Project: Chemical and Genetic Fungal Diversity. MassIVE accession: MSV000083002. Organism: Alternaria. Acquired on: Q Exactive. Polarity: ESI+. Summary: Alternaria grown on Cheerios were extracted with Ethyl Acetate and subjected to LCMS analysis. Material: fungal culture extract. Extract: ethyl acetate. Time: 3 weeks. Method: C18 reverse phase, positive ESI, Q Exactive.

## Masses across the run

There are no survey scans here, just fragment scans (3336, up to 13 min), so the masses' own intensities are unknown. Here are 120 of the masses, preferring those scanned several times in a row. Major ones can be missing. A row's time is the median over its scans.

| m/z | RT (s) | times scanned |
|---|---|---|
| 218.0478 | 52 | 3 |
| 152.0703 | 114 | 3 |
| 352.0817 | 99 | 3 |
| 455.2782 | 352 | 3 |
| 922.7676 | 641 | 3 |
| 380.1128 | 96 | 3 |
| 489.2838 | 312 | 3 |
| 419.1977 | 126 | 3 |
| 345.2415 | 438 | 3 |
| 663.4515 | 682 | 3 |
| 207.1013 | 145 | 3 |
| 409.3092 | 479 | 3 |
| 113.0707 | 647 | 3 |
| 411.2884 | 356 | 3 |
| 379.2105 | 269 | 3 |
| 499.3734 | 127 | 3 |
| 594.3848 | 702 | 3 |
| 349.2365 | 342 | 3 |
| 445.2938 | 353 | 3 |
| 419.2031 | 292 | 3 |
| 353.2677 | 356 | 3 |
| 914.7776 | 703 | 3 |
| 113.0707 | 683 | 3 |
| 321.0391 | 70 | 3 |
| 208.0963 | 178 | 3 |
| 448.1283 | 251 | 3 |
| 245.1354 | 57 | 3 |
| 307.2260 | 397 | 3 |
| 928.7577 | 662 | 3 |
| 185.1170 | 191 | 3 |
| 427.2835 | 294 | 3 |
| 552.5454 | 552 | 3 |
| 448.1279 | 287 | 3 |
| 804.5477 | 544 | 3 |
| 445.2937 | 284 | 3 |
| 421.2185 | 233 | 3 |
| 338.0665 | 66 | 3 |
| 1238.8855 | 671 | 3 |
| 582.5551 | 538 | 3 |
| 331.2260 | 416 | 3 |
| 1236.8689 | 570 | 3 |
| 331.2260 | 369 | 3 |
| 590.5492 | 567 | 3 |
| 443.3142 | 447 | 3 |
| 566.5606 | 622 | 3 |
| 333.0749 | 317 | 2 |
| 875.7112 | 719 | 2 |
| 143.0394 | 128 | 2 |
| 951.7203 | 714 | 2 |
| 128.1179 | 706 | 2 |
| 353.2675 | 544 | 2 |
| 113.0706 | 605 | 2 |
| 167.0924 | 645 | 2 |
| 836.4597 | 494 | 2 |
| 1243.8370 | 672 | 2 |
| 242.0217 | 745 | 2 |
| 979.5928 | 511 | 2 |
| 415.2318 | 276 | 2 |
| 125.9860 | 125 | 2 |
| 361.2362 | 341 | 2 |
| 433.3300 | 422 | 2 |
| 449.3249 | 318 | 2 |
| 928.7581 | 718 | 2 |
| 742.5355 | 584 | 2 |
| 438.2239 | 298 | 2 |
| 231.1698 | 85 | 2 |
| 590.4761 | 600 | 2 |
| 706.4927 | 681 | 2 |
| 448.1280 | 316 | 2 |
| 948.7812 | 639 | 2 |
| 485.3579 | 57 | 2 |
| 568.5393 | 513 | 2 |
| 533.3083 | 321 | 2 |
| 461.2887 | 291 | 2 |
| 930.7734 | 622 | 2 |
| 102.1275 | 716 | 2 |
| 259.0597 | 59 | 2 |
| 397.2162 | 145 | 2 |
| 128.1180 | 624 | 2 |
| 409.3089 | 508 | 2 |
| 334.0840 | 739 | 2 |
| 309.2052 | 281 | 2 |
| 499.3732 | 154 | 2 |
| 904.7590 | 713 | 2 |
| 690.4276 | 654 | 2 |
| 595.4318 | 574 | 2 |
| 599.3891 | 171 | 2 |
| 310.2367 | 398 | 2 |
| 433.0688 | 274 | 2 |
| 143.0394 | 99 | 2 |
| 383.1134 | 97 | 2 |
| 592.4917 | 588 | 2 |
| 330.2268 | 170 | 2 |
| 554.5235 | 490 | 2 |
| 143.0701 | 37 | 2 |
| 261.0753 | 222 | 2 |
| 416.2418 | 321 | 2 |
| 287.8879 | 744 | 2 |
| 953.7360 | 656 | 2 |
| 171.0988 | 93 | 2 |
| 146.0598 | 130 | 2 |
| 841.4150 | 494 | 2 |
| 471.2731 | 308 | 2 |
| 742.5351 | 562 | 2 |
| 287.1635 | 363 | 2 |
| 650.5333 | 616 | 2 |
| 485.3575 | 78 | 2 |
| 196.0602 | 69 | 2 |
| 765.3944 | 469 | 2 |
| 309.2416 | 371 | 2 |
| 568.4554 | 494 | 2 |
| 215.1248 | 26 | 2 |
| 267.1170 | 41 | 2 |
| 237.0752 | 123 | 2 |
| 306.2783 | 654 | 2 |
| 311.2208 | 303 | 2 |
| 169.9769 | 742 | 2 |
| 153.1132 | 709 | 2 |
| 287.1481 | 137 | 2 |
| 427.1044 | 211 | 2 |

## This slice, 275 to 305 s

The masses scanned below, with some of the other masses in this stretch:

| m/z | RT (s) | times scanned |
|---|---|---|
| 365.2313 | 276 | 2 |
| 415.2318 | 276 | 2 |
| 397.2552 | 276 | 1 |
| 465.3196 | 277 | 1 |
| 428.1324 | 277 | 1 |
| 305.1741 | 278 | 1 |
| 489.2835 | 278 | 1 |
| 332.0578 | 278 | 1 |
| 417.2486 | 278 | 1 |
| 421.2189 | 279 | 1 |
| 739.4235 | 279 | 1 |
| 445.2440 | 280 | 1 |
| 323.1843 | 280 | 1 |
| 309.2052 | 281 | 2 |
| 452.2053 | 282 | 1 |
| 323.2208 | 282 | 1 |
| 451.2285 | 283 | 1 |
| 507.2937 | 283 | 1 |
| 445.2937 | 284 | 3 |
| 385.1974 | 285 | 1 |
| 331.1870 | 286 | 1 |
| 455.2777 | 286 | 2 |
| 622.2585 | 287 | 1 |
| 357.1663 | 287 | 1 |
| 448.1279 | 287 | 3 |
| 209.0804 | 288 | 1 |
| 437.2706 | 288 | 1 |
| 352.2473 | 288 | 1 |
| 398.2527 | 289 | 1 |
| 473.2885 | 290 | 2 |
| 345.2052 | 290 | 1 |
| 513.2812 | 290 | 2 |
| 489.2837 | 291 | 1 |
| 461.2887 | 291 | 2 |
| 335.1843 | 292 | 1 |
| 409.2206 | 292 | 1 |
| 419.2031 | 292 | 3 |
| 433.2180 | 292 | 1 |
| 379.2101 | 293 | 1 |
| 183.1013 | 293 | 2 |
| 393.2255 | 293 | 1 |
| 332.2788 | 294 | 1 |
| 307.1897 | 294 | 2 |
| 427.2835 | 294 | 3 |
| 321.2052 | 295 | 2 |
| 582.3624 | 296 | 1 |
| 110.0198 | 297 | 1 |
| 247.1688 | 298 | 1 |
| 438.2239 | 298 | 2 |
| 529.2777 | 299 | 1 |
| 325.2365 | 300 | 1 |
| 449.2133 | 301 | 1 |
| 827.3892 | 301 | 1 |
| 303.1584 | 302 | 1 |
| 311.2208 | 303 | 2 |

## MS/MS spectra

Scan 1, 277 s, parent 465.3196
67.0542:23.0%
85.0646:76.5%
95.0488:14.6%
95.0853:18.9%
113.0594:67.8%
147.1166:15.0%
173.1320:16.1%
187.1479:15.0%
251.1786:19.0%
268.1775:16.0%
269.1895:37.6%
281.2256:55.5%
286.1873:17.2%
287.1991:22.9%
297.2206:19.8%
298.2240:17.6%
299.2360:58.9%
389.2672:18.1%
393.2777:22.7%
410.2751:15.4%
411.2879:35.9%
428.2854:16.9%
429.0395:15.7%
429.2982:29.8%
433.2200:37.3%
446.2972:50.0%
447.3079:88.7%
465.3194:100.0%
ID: Likely formula C27H44O6 ([M+H]+, ion C27H45O6+). (p = 0.80).
Annotated peaks: 67.0542 = C5H7+ | 85.0646 = C5H9O+ | 95.0488 = C6H7O+ | 95.0853 = C7H11+ | 113.0594 = C6H9O2+ | 147.1166 = C11H15+ | 173.1320 = C13H17+ | 187.1479 = C14H19+ | 251.1786 = C19H23+ | 287.1991 = C19H27O2+ loss of C8H18O4 | 299.2360 = C21H31O+ loss of C6H14O5 | 389.2672 = C24H37O4+ loss of C3H8O2 | 393.2777 = C27H37O2+ | 411.2879 = C27H39O3+ loss of 3 H2O | 429.2982 = C27H41O4+ loss of 2 H2O | 465.3194 = C27H45O6+ precursor

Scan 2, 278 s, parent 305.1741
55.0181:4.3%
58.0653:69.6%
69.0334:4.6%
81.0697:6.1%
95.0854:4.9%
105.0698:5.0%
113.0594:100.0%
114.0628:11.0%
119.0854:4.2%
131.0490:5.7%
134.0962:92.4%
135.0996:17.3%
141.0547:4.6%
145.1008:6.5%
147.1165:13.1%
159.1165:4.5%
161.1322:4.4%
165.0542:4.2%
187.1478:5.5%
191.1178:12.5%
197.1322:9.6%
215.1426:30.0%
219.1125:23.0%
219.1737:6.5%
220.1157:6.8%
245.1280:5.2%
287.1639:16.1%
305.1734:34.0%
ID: Ion formula C18H25O4+; adduct and structure open. Some main peaks are unassigned, so the spectrum may be mixed.

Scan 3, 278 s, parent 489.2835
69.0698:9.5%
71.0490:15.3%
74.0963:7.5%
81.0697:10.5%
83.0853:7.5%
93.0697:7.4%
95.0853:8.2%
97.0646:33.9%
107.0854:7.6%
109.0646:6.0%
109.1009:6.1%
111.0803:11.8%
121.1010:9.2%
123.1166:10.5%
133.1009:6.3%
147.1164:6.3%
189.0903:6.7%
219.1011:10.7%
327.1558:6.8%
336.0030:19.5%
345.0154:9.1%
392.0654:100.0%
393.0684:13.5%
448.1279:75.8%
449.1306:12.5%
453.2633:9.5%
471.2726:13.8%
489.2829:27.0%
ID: Best ion formula, uncertain: C28H41O7+. This scan alone may not settle the call.

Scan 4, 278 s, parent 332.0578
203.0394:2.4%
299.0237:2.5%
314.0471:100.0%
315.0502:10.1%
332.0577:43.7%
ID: Best ion formula, uncertain: C16H14NO5S+. (p = 0.51).
Annotated peaks: 314.0471 = C16H12NO4S+ loss of H2O | 332.0577 = C16H14NO5S+ precursor
Ranked candidates for C16H13NO5S [M+H]+: Altenusinoide B, COc1cc(O)c(C(=O)O)c(-c2cc(O)c3ncsc3c2C)c1 0.17 | Altenusinoide A, COc1cc(O)c(C(=O)O)c(-c2c(C)cc(O)c3ncsc23)c1 0.10 | not listed 0.73

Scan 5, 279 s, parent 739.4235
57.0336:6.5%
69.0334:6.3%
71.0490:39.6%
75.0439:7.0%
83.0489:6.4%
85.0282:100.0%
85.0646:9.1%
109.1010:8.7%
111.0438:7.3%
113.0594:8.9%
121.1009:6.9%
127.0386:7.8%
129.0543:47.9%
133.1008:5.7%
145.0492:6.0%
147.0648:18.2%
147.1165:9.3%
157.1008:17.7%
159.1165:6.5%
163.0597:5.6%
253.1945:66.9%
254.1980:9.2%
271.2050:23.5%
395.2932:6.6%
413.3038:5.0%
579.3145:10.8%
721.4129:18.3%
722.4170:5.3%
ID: [M+H]+ of C39H62O13; a weak lead is CC1OC(OC2C(OC3CCC4(C)C(=CCC5C4CCC4(C)C5CC5OC6(CCC(CO)CO6)C(C)C54)C3)OC(CO)C(O)C2O)C(O)C(O)C1O or something close to it. (p = 0.52).
Annotated peaks: 57.0336 = C3H5O+ | 69.0334 = C4H5O+ | 71.0490 = C4H7O+ | 75.0439 = C3H7O2+ | 83.0489 = C5H7O+ | 85.0282 = C4H5O2+ | 85.0646 = C5H9O+ | 109.1010 = C8H13+ | 111.0438 = C6H7O2+ | 113.0594 = C6H9O2+ | 127.0386 = C6H7O3+ | 129.0543 = C6H9O3+ | 133.1008 = C10H13+ | 145.0492 = C6H9O4+ | 147.0648 = C6H11O4+ | 147.1165 = C11H15+ | 157.1008 = C12H13+ | 159.1165 = C12H15+ | 163.0597 = C6H11O5+ | 253.1945 = C19H25+ | 271.2050 = C19H27O+ | 395.2932 = C27H39O2+ | 413.3038 = C27H41O3+ | 579.3145 = C31H47O10+ loss of C8H16O3 | 721.4129 = C39H61O12+ loss of H2O

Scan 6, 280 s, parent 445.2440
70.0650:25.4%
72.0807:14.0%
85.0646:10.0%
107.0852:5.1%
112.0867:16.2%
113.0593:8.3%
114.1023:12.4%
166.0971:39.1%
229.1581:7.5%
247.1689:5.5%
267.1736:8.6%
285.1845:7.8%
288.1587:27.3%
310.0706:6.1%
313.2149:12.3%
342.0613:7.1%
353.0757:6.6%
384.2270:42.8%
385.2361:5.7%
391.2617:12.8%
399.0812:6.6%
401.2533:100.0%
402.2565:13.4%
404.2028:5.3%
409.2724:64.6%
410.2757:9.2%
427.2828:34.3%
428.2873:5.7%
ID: Best ion formula, uncertain: C23H33N4O5+. (p = 0.59).
Annotated peaks: 70.0650 = C4H8N+ | 72.0807 = C4H10N+ | 85.0646 = C5H9O+ | 107.0852 = C8H11+ | 112.0867 = C5H10N3+ | 113.0593 = C6H9O2+ | 114.1023 = C5H12N3+ | 166.0971 = C8H12N3O+ | 229.1581 = C16H21O+ | 247.1689 = C16H23O2+ loss of C7H10N4O3 | 267.1736 = C19H23O+ loss of C4H10N4O4 | 285.1845 = C19H25O2+ loss of C4H8N4O3 | 288.1587 = C17H22NO3+ loss of C6H11N3O2 | 313.2149 = C21H29O2+ loss of C2H4N4O3 | 384.2270 = C22H30N3O3+ loss of CH3NO2 | 401.2533 = C22H33N4O3+ loss of CO2

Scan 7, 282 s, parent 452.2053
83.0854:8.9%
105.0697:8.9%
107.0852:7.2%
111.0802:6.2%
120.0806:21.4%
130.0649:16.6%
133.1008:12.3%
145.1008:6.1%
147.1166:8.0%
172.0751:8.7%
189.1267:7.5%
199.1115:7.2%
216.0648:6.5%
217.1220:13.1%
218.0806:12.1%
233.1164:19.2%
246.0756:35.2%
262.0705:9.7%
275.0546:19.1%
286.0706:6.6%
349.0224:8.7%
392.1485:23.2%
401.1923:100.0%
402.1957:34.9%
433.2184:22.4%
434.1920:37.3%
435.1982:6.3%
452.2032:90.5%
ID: Ion formula C26H30NO6+; adduct and structure open. This scan alone may not settle the call.

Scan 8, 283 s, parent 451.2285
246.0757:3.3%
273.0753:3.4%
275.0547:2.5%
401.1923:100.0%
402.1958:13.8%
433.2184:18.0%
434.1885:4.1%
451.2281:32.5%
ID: Best ion formula, uncertain: C22H36NaO8+. (p = 0.51).
Annotated peaks: 433.2184 = C22H34NaO7+ loss of H2O | 451.2281 = C22H36NaO8+ precursor

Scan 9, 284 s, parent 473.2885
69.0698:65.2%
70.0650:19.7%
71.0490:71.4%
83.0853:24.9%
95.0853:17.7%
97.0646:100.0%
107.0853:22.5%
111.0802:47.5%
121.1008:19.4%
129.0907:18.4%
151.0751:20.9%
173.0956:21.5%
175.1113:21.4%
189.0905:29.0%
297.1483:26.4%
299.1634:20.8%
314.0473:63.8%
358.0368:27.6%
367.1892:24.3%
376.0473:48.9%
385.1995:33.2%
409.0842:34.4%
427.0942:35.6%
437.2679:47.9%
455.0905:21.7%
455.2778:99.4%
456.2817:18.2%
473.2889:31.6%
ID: The ion is best explained as C28H41O6+.
Annotated peaks: 69.0698 = C5H9+ | 71.0490 = C4H7O+ | 83.0853 = C6H11+ | 95.0853 = C7H11+ | 97.0646 = C6H9O+ | 107.0853 = C8H11+ | 111.0802 = C7H11O+ | 129.0907 = C7H13O2+ | 151.0751 = C9H11O2+ | 173.0956 = C12H13O+ | 175.1113 = C12H15O+ | 189.0905 = C12H13O2+ | 297.1483 = C19H21O3+ loss of C9H20O3 | 299.1634 = C19H23O3+ loss of C9H18O3 | 385.1995 = C23H29O5+ loss of C5H12O | 437.2679 = C28H37O4+ loss of 2 H2O | 455.2778 = C28H39O5+ loss of H2O | 473.2889 = C28H41O6+ precursor

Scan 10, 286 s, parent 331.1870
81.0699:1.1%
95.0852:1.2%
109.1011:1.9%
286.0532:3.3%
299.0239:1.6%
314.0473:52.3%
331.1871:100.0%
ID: Ion formula C18H28NaO4+; adduct and structure open. This ion alone may not settle the call.

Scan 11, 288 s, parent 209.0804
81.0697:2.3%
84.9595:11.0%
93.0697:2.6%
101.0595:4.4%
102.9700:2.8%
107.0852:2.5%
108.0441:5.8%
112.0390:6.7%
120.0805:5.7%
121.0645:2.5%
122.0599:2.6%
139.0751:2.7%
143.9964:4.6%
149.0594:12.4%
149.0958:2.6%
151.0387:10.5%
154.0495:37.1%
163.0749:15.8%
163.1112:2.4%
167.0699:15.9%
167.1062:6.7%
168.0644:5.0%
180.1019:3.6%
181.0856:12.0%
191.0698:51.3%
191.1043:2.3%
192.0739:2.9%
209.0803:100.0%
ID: Neutral losses: H2O to 191.0698, C2H2O to 167.0699, CH2O2 to 163.0749, C2H4O2 to 149.0594. By mass alone: 154.0495 C7H8NO3+, 149.0958 C10H13O+, 139.0751 C8H11O2+, 101.0595 C5H9O2+.

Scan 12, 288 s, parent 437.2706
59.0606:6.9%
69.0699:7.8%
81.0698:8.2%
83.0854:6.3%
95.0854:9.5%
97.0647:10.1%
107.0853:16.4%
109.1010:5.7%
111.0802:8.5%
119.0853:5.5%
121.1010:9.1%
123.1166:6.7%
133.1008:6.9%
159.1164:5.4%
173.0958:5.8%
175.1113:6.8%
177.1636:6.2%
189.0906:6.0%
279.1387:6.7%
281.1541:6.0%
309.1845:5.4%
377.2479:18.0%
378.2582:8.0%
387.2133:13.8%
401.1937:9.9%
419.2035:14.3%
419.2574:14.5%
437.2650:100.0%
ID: By mass alone: 159.1164 C12H15+, 133.1008 C10H13+, 123.1166 C9H15+, 119.0853 C9H11+, 111.0802 C7H11O+, 109.1010 C8H13+, 107.0853 C8H11+, 97.0647 C6H9O+, 95.0854 C7H11+, 83.0854 C6H11+, 81.0698 C6H9+, 69.0699 C5H9+, 59.0606 C2H7N2+.

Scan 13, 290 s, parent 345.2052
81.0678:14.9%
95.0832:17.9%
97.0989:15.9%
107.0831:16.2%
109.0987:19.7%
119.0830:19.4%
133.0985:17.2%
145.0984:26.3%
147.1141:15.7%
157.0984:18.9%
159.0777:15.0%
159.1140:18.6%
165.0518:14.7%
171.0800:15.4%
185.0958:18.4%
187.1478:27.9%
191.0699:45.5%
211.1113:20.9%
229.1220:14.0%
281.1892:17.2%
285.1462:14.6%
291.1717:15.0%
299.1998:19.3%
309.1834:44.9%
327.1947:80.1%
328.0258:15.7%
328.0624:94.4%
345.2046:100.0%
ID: Ion formula C21H29O4+; adduct and structure open. This scan alone may not settle the call.

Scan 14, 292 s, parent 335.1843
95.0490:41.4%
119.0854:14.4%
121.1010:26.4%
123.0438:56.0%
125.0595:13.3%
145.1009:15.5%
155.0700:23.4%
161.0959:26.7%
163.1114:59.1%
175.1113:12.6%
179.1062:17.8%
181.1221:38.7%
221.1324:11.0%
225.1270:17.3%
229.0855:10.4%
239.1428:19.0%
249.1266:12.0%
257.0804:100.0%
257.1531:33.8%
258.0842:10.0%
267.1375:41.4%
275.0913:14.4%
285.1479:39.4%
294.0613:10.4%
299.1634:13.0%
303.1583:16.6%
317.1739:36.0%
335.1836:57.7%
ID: Likely formula C19H26O5 ([M+H]+, ion C19H27O5+). (p = 0.75).
Annotated peaks: 95.0490 = C6H7O+ | 119.0854 = C9H11+ | 123.0438 = C7H7O2+ | 125.0595 = C7H9O2+ | 145.1009 = C11H13+ loss of C8H14O5 | 155.0700 = C8H11O3+ loss of C11H16O2 | 161.0959 = C11H13O+ loss of C8H14O4 | 163.1114 = C11H15O+ loss of C8H12O4 | 175.1113 = C12H15O+ loss of C7H12O4 | 179.1062 = C11H15O2+ loss of C8H12O3 | 181.1221 = C11H17O2+ loss of C8H10O3 | 221.1324 = C17H17+ | 225.1270 = C16H17O+ | 239.1428 = C17H19O+ | 249.1266 = C18H17O+ | 257.1531 = C17H21O2+ loss of C2H6O3 | 267.1375 = C18H19O2+ | 285.1479 = C18H21O3+ | 299.1634 = C19H23O3+ loss of 2 H2O | 303.1583 = C18H23O4+ loss of CH4O | 317.1739 = C19H25O4+ loss of H2O | 335.1836 = C19H27O5+ precursor

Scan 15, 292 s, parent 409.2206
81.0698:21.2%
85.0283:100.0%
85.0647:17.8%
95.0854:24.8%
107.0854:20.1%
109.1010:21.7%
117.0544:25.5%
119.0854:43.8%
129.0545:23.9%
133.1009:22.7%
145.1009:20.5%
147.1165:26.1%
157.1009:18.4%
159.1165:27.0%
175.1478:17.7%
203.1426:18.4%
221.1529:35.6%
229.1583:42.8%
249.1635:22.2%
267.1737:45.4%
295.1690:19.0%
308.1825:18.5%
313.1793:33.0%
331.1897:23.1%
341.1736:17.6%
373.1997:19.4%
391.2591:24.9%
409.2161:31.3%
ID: Likely formula C22H32O7 ([M+H]+, ion C22H33O7+). (p = 0.86).
Annotated peaks: 81.0698 = C6H9+ | 85.0283 = C4H5O2+ | 85.0647 = C5H9O+ | 95.0854 = C7H11+ | 107.0854 = C8H11+ | 109.1010 = C8H13+ | 117.0544 = C5H9O3+ | 119.0854 = C9H11+ | 129.0545 = C6H9O3+ | 133.1009 = C10H13+ | 145.1009 = C11H13+ | 147.1165 = C11H15+ | 157.1009 = C12H13+ | 159.1165 = C12H15+ | 175.1478 = C13H19+ | 203.1426 = C14H19O+ | 221.1529 = C14H21O2+ loss of C8H12O5 | 229.1583 = C16H21O+ loss of C6H12O6 | 249.1635 = C19H21+ | 267.1737 = C19H23O+ | 295.1690 = C20H23O2+ | 313.1793 = C20H25O3+ | 331.1897 = C20H27O4+ loss of C2H6O3 | 341.1736 = C21H25O4+ | 373.1997 = C22H29O5+ loss of 2 H2O

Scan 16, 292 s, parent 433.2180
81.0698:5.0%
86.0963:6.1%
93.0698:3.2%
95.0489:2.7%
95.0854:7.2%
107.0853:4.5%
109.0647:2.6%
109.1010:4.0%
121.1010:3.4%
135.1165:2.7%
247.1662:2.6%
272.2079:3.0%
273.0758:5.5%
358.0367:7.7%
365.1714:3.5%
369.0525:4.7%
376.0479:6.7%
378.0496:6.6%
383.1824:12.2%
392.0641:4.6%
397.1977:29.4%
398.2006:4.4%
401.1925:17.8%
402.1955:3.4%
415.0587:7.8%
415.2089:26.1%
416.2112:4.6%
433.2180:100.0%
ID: Neutral losses: CH4O to 401.1925, 2 H2O to 397.1977. By mass alone: 135.1165 C10H15+, 109.1010 C8H13+, 109.0647 C7H9O+, 107.0853 C8H11+, 95.0854 C7H11+, 95.0489 C6H7O+, 93.0698 C7H9+, 86.0963 C5H12N+, 81.0698 C6H9+. Possible markers: 86.0963 (leucine or isoleucine immonium).

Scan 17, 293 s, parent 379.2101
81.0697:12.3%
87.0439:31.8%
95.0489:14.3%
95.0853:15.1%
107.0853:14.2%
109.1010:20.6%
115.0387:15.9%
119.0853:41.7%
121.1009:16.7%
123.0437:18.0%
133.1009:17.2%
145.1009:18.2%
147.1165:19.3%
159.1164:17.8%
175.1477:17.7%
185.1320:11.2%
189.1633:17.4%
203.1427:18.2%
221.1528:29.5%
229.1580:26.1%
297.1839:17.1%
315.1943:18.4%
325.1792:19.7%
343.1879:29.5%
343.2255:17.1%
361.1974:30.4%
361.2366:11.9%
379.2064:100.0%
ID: Neutral losses: 3 H2O to 325.1792, CH2O2 + H2O to 315.1943. By mass alone: 159.1164 C12H15+, 147.1165 C11H15+, 145.1009 C11H13+, 133.1009 C10H13+, 123.0437 C7H7O2+, 119.0853 C9H11+, 115.0387 C5H7O3+, 109.1010 C8H13+, 107.0853 C8H11+, 95.0853 C7H11+, 95.0489 C6H7O+, 87.0439 C4H7O2+, 81.0697 C6H9+.

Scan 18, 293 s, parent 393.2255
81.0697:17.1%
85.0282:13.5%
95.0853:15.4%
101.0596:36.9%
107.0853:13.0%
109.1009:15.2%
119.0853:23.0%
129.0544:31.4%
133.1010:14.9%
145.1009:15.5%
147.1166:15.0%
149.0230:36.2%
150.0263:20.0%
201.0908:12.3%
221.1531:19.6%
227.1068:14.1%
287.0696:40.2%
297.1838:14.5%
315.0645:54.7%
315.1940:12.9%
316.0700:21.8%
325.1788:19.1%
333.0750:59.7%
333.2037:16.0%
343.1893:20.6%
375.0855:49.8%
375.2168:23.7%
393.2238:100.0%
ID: Neutral losses: C2H4O2 to 333.2037. By mass alone: 147.1166 C11H15+, 145.1009 C11H13+, 133.1010 C10H13+, 129.0544 C6H9O3+, 119.0853 C9H11+, 109.1009 C8H13+, 107.0853 C8H11+, 101.0596 C5H9O2+, 95.0853 C7H11+, 85.0282 C4H5O2+, 81.0697 C6H9+.

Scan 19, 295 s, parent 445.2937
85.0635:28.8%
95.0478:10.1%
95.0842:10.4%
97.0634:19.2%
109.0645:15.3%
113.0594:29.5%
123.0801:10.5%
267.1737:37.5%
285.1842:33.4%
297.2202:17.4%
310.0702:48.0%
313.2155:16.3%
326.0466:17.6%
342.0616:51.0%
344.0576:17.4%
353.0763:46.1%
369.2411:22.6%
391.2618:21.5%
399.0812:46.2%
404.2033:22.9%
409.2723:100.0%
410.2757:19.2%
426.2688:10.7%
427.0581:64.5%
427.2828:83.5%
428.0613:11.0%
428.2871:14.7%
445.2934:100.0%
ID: Likely formula C27H40O5 ([M+H]+, ion C27H41O5+).

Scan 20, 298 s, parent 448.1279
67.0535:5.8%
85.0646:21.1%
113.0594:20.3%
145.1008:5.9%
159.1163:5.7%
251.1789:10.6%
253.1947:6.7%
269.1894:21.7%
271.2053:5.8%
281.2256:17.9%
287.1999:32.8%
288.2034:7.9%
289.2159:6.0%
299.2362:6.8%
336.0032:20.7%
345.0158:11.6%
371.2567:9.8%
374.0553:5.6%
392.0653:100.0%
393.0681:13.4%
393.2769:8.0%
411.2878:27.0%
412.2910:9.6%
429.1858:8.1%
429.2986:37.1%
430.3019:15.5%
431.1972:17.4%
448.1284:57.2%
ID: Neutral losses: C4H8 to 392.0653. By mass alone: 159.1163 C12H15+, 145.1008 C11H13+, 113.0594 C6H9O2+, 85.0646 C5H9O+.

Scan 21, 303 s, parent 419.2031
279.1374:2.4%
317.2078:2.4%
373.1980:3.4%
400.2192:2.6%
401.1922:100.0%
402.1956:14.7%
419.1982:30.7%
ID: Likely formula C21H32O7 ([M+Na]+, ion C21H32NaO7+). (p = 0.81).
Annotated peaks: 401.1922 = C21H30NaO6+ loss of H2O | 419.1982 = C21H32NaO7+ precursor

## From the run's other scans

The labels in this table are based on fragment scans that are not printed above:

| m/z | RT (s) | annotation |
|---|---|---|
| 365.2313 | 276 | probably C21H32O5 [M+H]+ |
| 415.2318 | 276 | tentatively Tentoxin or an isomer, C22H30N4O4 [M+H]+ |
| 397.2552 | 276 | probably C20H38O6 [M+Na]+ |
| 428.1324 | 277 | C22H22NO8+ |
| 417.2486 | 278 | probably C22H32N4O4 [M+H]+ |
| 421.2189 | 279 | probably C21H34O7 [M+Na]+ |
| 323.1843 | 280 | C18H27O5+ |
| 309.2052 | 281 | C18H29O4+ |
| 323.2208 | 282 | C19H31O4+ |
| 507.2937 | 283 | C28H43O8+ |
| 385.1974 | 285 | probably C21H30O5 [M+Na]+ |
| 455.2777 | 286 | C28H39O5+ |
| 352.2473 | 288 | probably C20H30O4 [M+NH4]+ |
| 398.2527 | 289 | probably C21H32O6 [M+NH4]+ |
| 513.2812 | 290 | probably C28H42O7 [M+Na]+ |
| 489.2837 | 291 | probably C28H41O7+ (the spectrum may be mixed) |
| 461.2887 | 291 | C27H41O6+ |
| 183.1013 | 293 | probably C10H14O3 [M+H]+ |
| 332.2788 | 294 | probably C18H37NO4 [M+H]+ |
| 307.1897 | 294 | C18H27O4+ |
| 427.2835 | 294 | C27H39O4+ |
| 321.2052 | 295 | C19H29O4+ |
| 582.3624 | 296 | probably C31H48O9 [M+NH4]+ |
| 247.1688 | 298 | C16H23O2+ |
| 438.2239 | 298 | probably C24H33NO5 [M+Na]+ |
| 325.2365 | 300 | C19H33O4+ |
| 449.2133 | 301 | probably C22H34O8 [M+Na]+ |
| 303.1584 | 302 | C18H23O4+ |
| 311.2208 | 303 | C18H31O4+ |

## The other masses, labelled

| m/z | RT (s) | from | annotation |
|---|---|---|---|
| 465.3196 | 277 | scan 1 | probably C27H44O6 [M+H]+ |
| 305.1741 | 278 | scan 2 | probably C18H25O4+ (the spectrum may be mixed) |
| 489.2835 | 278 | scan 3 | tentatively C28H41O7+ |
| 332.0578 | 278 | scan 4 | tentatively C16H14NO5S+ |
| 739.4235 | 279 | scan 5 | tentatively CC1OC(OC2C(OC3CCC4(C)C(=CCC5C4CCC4(C)C5CC5OC6(CCC(CO)CO6)C(C)C54)C3)OC(CO)C(O)C2O)C(O)C(O)C1O or an isomer, C39H62O13 [M+H]+ |
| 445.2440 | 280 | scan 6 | tentatively C23H33N4O5+ |
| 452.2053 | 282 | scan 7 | probably C26H30NO6+ |
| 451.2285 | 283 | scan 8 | tentatively C22H36NaO8+ |
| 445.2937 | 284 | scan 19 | probably C27H40O5 [M+H]+ |
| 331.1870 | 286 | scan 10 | probably C18H28NaO4+ |
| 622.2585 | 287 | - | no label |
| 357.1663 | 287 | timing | probably [M+Na]+ of the molecule that gives 335.1843 (C19H26O5) |
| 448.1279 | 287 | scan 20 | no label |
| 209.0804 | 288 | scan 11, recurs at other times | no label (perhaps background, or a peak's tail) |
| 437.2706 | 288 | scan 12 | no label |
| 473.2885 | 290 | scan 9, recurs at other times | C28H41O6+ (perhaps background, or a peak's tail) |
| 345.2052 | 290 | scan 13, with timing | probably [M+H-2H2O]+ of the molecule that gives 398.2527 (C21H32O6) |
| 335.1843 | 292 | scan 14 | probably C19H26O5 [M+H]+ |
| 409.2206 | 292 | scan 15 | probably C22H32O7 [M+H]+ |
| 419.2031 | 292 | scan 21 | probably C21H32O7 [M+Na]+ |
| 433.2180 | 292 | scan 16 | no label |
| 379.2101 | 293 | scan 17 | no label |
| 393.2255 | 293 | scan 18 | no label |
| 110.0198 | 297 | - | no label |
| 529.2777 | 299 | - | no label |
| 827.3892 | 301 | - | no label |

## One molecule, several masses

- At 289 s, 2 masses probably come from one molecule, C21H32O6: 398.2527 [M+NH4]+ and 345.2052 [M+H-2H2O]+.
- At 292 s, 2 masses probably come from one molecule, C19H26O5: 335.1843 [M+H]+ and 357.1663 [M+Na]+.